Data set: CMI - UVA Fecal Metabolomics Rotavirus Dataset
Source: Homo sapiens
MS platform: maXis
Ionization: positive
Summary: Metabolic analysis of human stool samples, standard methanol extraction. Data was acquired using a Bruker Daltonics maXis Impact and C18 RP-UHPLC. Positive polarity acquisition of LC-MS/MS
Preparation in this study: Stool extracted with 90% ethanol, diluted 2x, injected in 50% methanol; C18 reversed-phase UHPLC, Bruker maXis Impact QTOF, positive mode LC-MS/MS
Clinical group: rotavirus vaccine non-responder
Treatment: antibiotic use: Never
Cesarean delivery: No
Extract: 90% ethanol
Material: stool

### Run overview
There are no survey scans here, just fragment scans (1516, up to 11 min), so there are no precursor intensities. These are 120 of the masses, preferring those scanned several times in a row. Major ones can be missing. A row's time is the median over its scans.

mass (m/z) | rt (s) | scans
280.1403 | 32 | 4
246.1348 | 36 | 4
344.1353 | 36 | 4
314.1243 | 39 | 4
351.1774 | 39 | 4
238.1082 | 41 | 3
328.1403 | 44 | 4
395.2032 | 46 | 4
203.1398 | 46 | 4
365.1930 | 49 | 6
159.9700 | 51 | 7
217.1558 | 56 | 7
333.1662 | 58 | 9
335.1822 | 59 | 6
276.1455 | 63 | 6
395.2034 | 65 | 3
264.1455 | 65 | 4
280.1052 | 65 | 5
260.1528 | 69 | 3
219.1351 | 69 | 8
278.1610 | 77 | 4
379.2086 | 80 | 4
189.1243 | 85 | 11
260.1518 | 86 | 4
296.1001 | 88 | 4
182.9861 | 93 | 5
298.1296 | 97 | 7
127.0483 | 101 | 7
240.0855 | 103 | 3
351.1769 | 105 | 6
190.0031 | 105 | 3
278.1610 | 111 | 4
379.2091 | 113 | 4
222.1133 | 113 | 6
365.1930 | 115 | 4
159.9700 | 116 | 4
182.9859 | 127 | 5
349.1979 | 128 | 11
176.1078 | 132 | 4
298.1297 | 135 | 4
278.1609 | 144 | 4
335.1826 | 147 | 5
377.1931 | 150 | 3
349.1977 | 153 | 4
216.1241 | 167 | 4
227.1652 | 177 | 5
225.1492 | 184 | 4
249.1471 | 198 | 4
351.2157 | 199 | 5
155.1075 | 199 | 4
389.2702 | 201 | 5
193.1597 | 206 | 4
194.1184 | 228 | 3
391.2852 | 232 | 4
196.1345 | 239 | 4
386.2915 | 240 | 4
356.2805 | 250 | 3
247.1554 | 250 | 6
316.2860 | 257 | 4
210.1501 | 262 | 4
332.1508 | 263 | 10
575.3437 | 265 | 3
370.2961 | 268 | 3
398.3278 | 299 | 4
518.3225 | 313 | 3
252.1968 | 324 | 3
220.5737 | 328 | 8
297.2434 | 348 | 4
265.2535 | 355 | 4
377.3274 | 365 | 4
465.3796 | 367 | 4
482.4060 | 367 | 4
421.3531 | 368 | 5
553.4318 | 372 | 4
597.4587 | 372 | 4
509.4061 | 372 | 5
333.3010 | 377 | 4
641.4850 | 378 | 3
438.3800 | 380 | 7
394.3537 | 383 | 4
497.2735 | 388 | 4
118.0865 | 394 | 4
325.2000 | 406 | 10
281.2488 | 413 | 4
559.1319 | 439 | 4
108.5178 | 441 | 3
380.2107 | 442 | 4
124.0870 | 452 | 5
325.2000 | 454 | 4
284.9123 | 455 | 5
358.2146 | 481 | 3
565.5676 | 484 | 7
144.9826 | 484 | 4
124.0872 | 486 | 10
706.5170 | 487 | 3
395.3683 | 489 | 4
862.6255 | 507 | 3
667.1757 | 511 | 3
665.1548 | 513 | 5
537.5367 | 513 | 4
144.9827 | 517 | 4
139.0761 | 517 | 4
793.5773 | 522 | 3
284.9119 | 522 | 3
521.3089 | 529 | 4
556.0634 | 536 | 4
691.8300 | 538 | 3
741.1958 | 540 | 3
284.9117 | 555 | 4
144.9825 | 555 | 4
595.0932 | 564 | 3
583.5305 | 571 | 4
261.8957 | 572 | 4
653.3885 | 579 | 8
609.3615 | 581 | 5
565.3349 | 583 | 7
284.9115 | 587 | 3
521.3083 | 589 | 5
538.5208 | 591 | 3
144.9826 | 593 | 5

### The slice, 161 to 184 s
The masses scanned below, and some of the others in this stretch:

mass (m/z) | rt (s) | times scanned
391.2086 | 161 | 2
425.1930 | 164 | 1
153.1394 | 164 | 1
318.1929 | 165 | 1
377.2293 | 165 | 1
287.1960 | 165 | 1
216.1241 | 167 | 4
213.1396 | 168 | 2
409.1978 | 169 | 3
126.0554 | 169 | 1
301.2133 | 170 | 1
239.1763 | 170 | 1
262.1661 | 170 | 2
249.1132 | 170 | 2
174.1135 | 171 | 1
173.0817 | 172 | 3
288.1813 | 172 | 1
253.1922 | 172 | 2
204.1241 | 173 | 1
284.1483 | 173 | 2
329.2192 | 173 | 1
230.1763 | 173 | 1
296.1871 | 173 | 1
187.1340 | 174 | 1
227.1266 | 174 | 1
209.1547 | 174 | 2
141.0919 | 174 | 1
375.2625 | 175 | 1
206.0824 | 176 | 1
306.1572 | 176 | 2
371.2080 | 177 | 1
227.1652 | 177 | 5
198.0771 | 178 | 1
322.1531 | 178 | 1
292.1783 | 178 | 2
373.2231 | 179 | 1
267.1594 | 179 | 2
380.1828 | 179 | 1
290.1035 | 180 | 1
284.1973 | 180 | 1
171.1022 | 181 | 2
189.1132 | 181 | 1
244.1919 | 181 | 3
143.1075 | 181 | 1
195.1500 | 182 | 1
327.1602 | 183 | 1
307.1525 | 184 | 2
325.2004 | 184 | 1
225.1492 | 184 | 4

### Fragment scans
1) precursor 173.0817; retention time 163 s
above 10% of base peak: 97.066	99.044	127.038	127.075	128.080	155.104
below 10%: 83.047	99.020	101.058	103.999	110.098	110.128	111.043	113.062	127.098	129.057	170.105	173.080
Best ion formula, uncertain: C8H13O4+. This scan alone may not settle the call. (p = 0.89).
Peak assignments:
97.066 C6H9O+ (loss of C2H4O3)
99.044 C5H7O2+ (loss of C3H6O2)
173.080 C8H13O4+ (precursor)

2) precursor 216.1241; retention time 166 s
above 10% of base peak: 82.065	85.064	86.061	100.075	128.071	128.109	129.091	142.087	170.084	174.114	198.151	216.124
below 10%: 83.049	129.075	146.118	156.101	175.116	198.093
Composition C10H18NO4+; not identified further. (p = 0.99).
Peak assignments:
82.065 C5H8N+ (loss of C5H10O4)
83.049 C5H7O+ (loss of C5H11NO3)
86.061 C4H8NO+ (loss of C6H10O3)
128.071 C6H10NO2+ (loss of C4H8O2)
129.091 C7H13O2+ (loss of C3H5NO2)
142.087 C7H12NO2+ (loss of C3H6O2)
146.118 C7H16NO2+ (loss of C3H2O2)
174.114 C8H16NO3+ (loss of C2H2O)
216.124 C10H18NO4+ (precursor)

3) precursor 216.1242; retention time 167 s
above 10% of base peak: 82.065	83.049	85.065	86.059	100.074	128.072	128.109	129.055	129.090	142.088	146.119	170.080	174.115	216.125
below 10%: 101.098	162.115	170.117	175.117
Composition C10H18NO4+; not identified further. This scan alone may not settle the call.

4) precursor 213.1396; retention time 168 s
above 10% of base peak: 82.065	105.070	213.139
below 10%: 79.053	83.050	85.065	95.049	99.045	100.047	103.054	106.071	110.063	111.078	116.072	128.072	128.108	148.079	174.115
Composition C14H17N2+; not identified further. (p = 0.99).
Peak assignments:
82.065 C5H8N+ (loss of C9H9N)
105.070 C8H9+ (loss of C6H8N2)
213.139 C14H17N2+ (precursor)
Ranked candidates for C14H17N2 [M]+:
4-methyl-1-[(3-methylphenyl)methyl]pyridin-1-ium-2-amine, Cc1cccc(C[n+]2ccc(C)cc2N)c1 13%
3-methyl-1-[(3-methylphenyl)methyl]pyridin-1-ium-2-amine, Cc1cccc(C[n+]2cccc(C)c2N)c1 11%
5-methyl-1-[(3-methylphenyl)methyl]pyridin-1-ium-2-amine, Cc1cccc(C[n+]2cc(C)ccc2N)c1 7%
none of these 69%

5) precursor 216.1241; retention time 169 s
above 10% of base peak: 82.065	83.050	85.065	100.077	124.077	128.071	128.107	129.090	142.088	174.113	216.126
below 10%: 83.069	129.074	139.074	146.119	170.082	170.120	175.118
Composition C10H18NO4+; not identified further. (p = 0.99).
Peak assignments:
82.065 C5H8N+ (loss of C5H10O4)
83.050 C5H7O+ (loss of C5H11NO3)
85.065 C5H9O+ (loss of C5H9NO3)
100.077 C5H10NO+ (loss of C5H8O3)
124.077 C7H10NO+ (loss of C3H8O3)
128.071 C6H10NO2+ (loss of C4H8O2)
128.107 C7H14NO+ (loss of C3H4O3)
146.119 C7H16NO2+ (loss of C3H2O2)
170.082 C8H12NO3+ (loss of C2H6O)
174.113 C8H16NO3+ (loss of C2H2O)
216.126 C10H18NO4+ (precursor)

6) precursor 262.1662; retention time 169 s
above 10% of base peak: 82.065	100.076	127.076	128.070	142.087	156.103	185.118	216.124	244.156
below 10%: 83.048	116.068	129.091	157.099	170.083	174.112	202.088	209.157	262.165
C12H24NO5+; most likely C12H23NO5 as [M+H]+. No structure assigned. (p = 0.96).
Peak assignments:
82.065 C5H8N+ (loss of C7H16O5)
100.076 C5H10NO+ (loss of C7H14O4)
127.076 C7H11O2+ (loss of C5H13NO3)
128.070 C6H10NO2+ (loss of C6H14O3)
129.091 C7H13O2+ (loss of C5H11NO3)
142.087 C7H12NO2+ (loss of C5H12O3)
156.103 C8H14NO2+ (loss of C4H10O3)
185.118 C10H17O3+ (loss of C2H7NO2)
216.124 C10H18NO4+ (loss of C2H6O)
244.156 C12H22NO4+ (loss of H2O)
262.165 C12H24NO5+ (precursor)

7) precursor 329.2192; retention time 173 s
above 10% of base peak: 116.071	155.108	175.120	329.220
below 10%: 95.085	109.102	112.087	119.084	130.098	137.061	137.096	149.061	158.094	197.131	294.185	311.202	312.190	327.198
C15H29N4O4+; most likely C15H28N4O4 as [M+H]+. No structure assigned. (p = 0.95).
Peak assignments:
95.085 C7H11+
109.102 C8H13+
112.087 C5H10N3+
116.071 C5H10NO2+
130.098 C5H12N3O+ (loss of C10H17NO3)
137.061 C8H9O2+ (loss of C7H20N4O2)
137.096 C9H13O+ (loss of C6H16N4O3)
149.061 C9H9O2+
155.108 C9H15O2+ (loss of C6H14N4O2)
158.094 C6H12N3O2+ (loss of C9H17NO2)
175.120 C6H15N4O2+ (loss of C9H14O2)
329.220 C15H29N4O4+ (precursor)

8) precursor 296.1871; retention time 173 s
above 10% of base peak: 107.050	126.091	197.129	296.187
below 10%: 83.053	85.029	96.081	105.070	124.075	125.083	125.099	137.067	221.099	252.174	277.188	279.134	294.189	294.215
C16H26NO4+; most likely C16H25NO4 as [M+H]+. No structure assigned.

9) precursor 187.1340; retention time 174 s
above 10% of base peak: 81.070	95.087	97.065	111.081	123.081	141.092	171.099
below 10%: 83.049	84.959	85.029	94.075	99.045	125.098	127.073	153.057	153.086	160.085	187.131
C10H19O3+; most likely C10H18O3 as [M+H]+. No structure assigned. (p = 0.91).
Peak assignments:
81.070 C6H9+ (loss of C4H10O3)
83.049 C5H7O+ (loss of C5H12O2)
85.029 C4H5O2+ (loss of C6H14O)
95.087 C7H11+ (loss of C3H8O3)
97.065 C6H9O+ (loss of C4H10O2)
111.081 C7H11O+ (loss of C3H8O2)
123.081 C8H11O+
141.092 C8H13O2+ (loss of C2H6O)
187.131 C10H19O3+ (precursor)
Ranked candidates for C10H18O3 [M+H]+:
ethyl 3-(oxan-3-yl)propanoate, CCOC(=O)CCC1CCCOC1 9%
ethyl 2-(2-methyloxan-4-yl)acetate, CCOC(=O)CC1CCOC(C)C1 4%
none of these 87%

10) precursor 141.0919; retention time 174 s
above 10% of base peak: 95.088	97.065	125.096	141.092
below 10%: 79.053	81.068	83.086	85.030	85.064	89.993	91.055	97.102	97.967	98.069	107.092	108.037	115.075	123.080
Composition C8H13O2+; not identified further. Possibly formed in the source. (p = 0.98).
Peak assignments:
85.030 C4H5O2+ (loss of C4H8)
85.064 C5H9O+ (loss of C3H4O)
97.065 C6H9O+ (loss of C2H4O)
97.102 C7H13+ (loss of CO2)
123.080 C8H11O+ (loss of H2O)
141.092 C8H13O2+ (precursor)

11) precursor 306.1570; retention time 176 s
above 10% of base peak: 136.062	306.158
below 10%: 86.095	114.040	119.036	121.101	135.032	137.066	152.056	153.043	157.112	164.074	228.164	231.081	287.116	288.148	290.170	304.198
Best ion formula, uncertain: C14H20N5O3+. (p = 0.59).
Peak assignments:
119.036 C5H3N4+ (loss of C9H17NO3)
136.062 C5H6N5+ (loss of C9H14O3)
288.148 C14H18N5O2+ (loss of H2O)
306.158 C14H20N5O3+ (precursor)

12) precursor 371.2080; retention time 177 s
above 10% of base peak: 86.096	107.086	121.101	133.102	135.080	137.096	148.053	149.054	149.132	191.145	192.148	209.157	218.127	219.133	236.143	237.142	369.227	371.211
Mass differences fit C6H12O6 to 191.145. Fragments with one fitting formula: 149.132 C11H17+, 133.102 C10H13+, 107.086 C8H11+, 86.096 C5H12N+. Possible markers: 86.096 (leucine or isoleucine immonium). Formula: undetermined. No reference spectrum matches.

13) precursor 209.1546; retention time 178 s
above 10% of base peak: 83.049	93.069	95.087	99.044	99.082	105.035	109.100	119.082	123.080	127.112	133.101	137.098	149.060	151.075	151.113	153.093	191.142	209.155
Composition C13H21O2+; not identified further.

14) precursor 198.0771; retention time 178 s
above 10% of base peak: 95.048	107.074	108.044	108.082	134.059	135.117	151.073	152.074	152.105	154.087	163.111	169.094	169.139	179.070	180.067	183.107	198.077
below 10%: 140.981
Composition C9H12NO4+; not identified further. (p = 0.98).
Peak assignments:
107.074 C7H9N+•
108.082 C7H10N+ (loss of C2H2O4)
154.087 C8H12NO2+ (loss of CO2)
180.067 C9H10NO3+ (loss of H2O)
198.077 C9H12NO4+ (precursor)

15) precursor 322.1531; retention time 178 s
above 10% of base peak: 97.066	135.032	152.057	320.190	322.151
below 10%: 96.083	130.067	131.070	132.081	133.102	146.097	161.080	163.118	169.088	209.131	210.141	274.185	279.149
Best ion formula, uncertain: C14H20N5O4+. This scan alone may not settle the call. (p = 0.53).
Peak assignments:
97.066 C6H9O+
131.070 C6H11O3+ (loss of C8H9N5O)
132.081 C9H10N+ (loss of C5H10N4O4)
133.102 C10H13+ (loss of C4H7N5O4)
146.097 C10H12N+ (loss of C4H8N4O4)
152.057 C5H6N5O+ (loss of C9H14O3)
169.088 C12H11N+•
209.131 C11H17N2O2+ (loss of C3H3N3O2)
322.151 C14H20N5O4+ (precursor)

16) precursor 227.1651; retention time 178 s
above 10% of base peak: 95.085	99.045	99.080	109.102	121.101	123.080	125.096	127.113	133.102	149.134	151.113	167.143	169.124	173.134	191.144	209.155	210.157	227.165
C13H23O3+; most likely C13H22O3 as [M+H]+. No structure assigned. (p = 0.90).
Peak assignments:
95.085 C7H11+ (loss of C6H12O3)
99.045 C5H7O2+ (loss of C8H16O)
109.102 C8H13+ (loss of C5H10O3)
121.101 C9H13+ (loss of C4H10O3)
123.080 C8H11O+ (loss of C5H12O2)
125.096 C8H13O+ (loss of C5H10O2)
127.113 C8H15O+ (loss of C5H8O2)
133.102 C10H13+
149.134 C11H17+ (loss of C2H6O3)
151.113 C10H15O+ (loss of C3H8O2)
167.143 C11H19O+ (loss of C2H4O2)
169.124 C10H17O2+ (loss of C3H6O)
173.134 C13H17+ (loss of 3 H2O)
191.144 C13H19O+ (loss of 2 H2O)
209.155 C13H21O2+ (loss of H2O)
227.165 C13H23O3+ (precursor)
Ranked candidates for C13H22O3 [M+H]+:
6,6-dimethyl-2,5,10-undecanetrione, CC(=O)CCCC(C)(C)C(=O)CCC(C)=O 19%
none of these 81%

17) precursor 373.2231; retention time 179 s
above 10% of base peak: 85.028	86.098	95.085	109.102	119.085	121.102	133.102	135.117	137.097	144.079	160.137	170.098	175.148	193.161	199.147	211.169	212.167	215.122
Mass differences fit C6H10O5 to 211.169. Fragments with one fitting formula: 137.097 C9H13O+, 135.117 C10H15+, 133.102 C10H13+, 121.102 C9H13+, 109.102 C8H13+, 85.028 C4H5O2+. Formula: undetermined. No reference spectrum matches.

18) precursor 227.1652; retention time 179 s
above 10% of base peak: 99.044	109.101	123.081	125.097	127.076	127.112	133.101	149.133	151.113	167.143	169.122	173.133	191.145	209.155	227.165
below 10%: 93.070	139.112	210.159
C13H23O3+; most likely C13H22O3 as [M+H]+. No structure assigned. (p = 0.90).
Peak assignments:
93.070 C7H9+ (loss of C6H14O3)
99.044 C5H7O2+ (loss of C8H16O)
109.101 C8H13+ (loss of C5H10O3)
123.081 C8H11O+ (loss of C5H12O2)
125.097 C8H13O+ (loss of C5H10O2)
127.076 C7H11O2+ (loss of C6H12O)
127.112 C8H15O+ (loss of C5H8O2)
133.101 C10H13+
139.112 C9H15O+ (loss of C4H8O2)
149.133 C11H17+ (loss of C2H6O3)
151.113 C10H15O+ (loss of C3H8O2)
167.143 C11H19O+ (loss of C2H4O2)
169.122 C10H17O2+ (loss of C3H6O)
173.133 C13H17+ (loss of 3 H2O)
209.155 C13H21O2+ (loss of H2O)
227.165 C13H23O3+ (precursor)
Ranked candidates for C13H22O3 [M+H]+:
6,6-dimethyl-2,5,10-undecanetrione, CC(=O)CCCC(C)(C)C(=O)CCC(C)=O 19%
none of these 81%

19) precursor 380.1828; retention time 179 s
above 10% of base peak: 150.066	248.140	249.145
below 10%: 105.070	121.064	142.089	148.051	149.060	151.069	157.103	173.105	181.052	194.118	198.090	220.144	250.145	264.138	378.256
Likely CCCCCC(=O)Cc1cnc2ccn(C3OC(CO)C(O)C3O)c(=O)n12 (C18H25N3O6, [M+H]+). (p = 0.75).
Peak assignments:
149.060 C9H9O2+
150.066 C7H8N3O+
248.140 C13H18N3O2+ (piece *n1ccc2ncc(CC(=O)CCCCC)n2c1=O)
Ranked candidates for C18H25N3O6 [M+H]+:
CCCCCC(=O)Cc1cnc2ccn(C3OC(CO)C(O)C3O)c(=O)n12 75%
none of these 25%

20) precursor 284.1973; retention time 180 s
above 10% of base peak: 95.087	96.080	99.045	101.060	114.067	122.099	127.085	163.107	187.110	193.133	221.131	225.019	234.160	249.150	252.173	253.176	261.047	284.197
Composition C14H26N3O3+; not identified further. This scan alone may not settle the call.

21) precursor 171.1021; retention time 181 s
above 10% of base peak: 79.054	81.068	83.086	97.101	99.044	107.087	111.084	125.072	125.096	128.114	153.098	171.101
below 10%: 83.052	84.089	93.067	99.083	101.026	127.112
Composition C9H15O3+; not identified further. (p = 1.00).
Peak assignments:
79.054 C6H7+ (loss of C3H8O3)
83.086 C6H11+ (loss of C3H4O3)
97.101 C7H13+ (loss of C2H2O3)
99.044 C5H7O2+ (loss of C4H8O)
107.087 C8H11+ (loss of CH2O2 + H2O)
125.096 C8H13O+ (loss of CH2O2)
127.112 C8H15O+ (loss of CO2)
171.101 C9H15O3+ (precursor)
Ranked candidates for C9H14O3 [M+H]+:
3-butyl-3-methyloxolane-2,5-dione, CCCCC1(C)CC(=O)OC1=O 6%
4-butyloxane-2,6-dione, CCCCC1CC(=O)OC(=O)C1 4%
none of these 90%

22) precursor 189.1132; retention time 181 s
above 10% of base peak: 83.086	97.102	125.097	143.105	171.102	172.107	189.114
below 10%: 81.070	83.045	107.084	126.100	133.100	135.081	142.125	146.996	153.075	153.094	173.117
[M+H]+ of C9H16O4; best candidate, uncertain: Azelaic acid, O=C(O)CCCCCCCC(=O)O. This scan alone may not settle the call. (p = 0.64).
Peak assignments:
81.070 C6H9+ (loss of C3H8O4)
83.086 C6H11+ (loss of C3H6O4)
97.102 C7H13+ (loss of C2H4O4)
125.097 C8H13O+ (loss of CH2O2 + H2O)
135.081 C9H11O+ (loss of 3 H2O)
171.102 C9H15O3+ (loss of H2O)
189.114 C9H17O4+ (precursor)
Ranked candidates for C9H16O4 [M+H]+:
Azelaic acid, O=C(O)CCCCCCCC(=O)O 64%
none of these 36%

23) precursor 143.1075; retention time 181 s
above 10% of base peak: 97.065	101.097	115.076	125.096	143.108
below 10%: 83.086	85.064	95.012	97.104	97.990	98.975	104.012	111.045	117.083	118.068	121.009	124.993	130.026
C8H15O2+; most likely C8H14O2 as [M+H]+. No structure assigned. This scan alone may not settle the call. (p = 0.92).
Peak assignments:
83.086 C6H11+ (loss of C2H4O2)
97.065 C6H9O+ (loss of C2H6O)
101.097 C6H13O+ (loss of C2H2O)
115.076 C6H11O2+ (loss of C2H4)
125.096 C8H13O+ (loss of H2O)
143.108 C8H15O2+ (precursor)
Ranked candidates for C8H14O2 [M+H]+:
Ethyl 5-hexenoate, C=CCCCC(=O)OCC 18%
4-ethoxyhex-3-en-2-one, CCOC(=CC(C)=O)CC 8%
4-ethoxy-3-methylpent-3-en-2-one, CCOC(C)=C(C)C(C)=O 4%
2,4-Octanedione, CCCCC(=O)CC(C)=O 4%
3-ethoxyhex-3-en-2-one, CCC=C(OCC)C(C)=O 3%
none of these 63%

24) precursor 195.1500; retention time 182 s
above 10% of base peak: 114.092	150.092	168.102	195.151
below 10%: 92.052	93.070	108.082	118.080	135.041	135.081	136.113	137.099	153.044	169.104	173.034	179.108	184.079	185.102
Best ion formula, uncertain: C11H19N2O+.

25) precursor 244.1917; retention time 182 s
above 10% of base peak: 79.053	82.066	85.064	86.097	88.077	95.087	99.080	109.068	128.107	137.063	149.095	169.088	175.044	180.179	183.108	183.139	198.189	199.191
Composition C13H26NO3+; not identified further.

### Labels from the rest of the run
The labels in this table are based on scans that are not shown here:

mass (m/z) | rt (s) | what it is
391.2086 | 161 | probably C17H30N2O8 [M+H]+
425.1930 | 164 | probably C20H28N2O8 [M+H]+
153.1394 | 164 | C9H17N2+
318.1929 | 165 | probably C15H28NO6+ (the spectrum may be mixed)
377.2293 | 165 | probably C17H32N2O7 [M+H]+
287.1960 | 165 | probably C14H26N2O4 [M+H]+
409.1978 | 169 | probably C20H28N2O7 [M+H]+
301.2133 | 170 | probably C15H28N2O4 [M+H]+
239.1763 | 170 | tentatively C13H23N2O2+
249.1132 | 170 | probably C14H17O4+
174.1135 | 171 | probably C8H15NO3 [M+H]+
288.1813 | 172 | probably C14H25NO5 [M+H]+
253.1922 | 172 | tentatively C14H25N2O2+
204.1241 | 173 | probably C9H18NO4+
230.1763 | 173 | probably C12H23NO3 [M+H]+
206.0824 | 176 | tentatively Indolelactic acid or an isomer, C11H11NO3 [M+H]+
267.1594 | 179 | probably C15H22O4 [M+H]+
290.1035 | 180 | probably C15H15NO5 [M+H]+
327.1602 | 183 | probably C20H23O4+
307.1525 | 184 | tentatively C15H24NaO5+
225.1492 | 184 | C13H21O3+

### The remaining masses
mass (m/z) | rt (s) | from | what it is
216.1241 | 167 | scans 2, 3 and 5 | C10H18NO4+
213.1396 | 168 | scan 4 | C14H17N2+
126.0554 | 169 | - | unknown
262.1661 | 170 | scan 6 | probably C12H23NO5 [M+H]+
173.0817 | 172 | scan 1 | tentatively C8H13O4+
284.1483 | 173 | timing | probably [M+Na]+ of the molecule that gives 262.1661 (C12H23NO5)
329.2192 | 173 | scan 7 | probably C15H28N4O4 [M+H]+
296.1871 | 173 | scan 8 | probably C16H25NO4 [M+H]+
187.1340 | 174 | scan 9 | probably C10H18O3 [M+H]+
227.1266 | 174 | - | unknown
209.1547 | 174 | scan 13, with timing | probably [M+H-H2O]+ of the molecule that gives 227.1652 (C13H22O3)
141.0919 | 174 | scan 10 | probably C8H13O2+
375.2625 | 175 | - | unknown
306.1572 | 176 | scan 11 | tentatively C14H20N5O3+
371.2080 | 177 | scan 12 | unknown
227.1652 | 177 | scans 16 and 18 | probably C13H22O3 [M+H]+
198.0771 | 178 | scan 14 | C9H12NO4+
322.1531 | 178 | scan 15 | tentatively C14H20N5O4+
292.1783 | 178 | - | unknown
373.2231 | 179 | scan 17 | unknown
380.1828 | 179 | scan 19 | likely CCCCCC(=O)Cc1cnc2ccn(C3OC(CO)C(O)C3O)c(=O)n12, C18H25N3O6 [M+H]+
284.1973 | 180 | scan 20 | probably C14H26N3O3+
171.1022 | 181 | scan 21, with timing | probably [M+H-H2O]+ of the molecule that gives 189.1132 (tentatively Azelaic acid)
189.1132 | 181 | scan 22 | tentatively Azelaic acid, C9H16O4 [M+H]+
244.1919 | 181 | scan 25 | probably C13H26NO3+
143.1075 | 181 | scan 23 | probably C8H14O2 [M+H]+
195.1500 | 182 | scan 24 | tentatively C11H19N2O+
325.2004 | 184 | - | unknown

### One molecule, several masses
- At 170 s, 2 masses probably come from one molecule, C12H23NO5: 262.1661 [M+H]+ and 284.1483 [M+Na]+.
- At 177 s, 2 masses probably come from one molecule, C13H22O3: 227.1652 [M+H]+ and 209.1547 [M+H-H2O]+.
- At 181 s, 2 masses probably come from one molecule, tentatively Azelaic acid (C9H16O4): 189.1132 [M+H]+ and 171.1022 [M+H-H2O]+.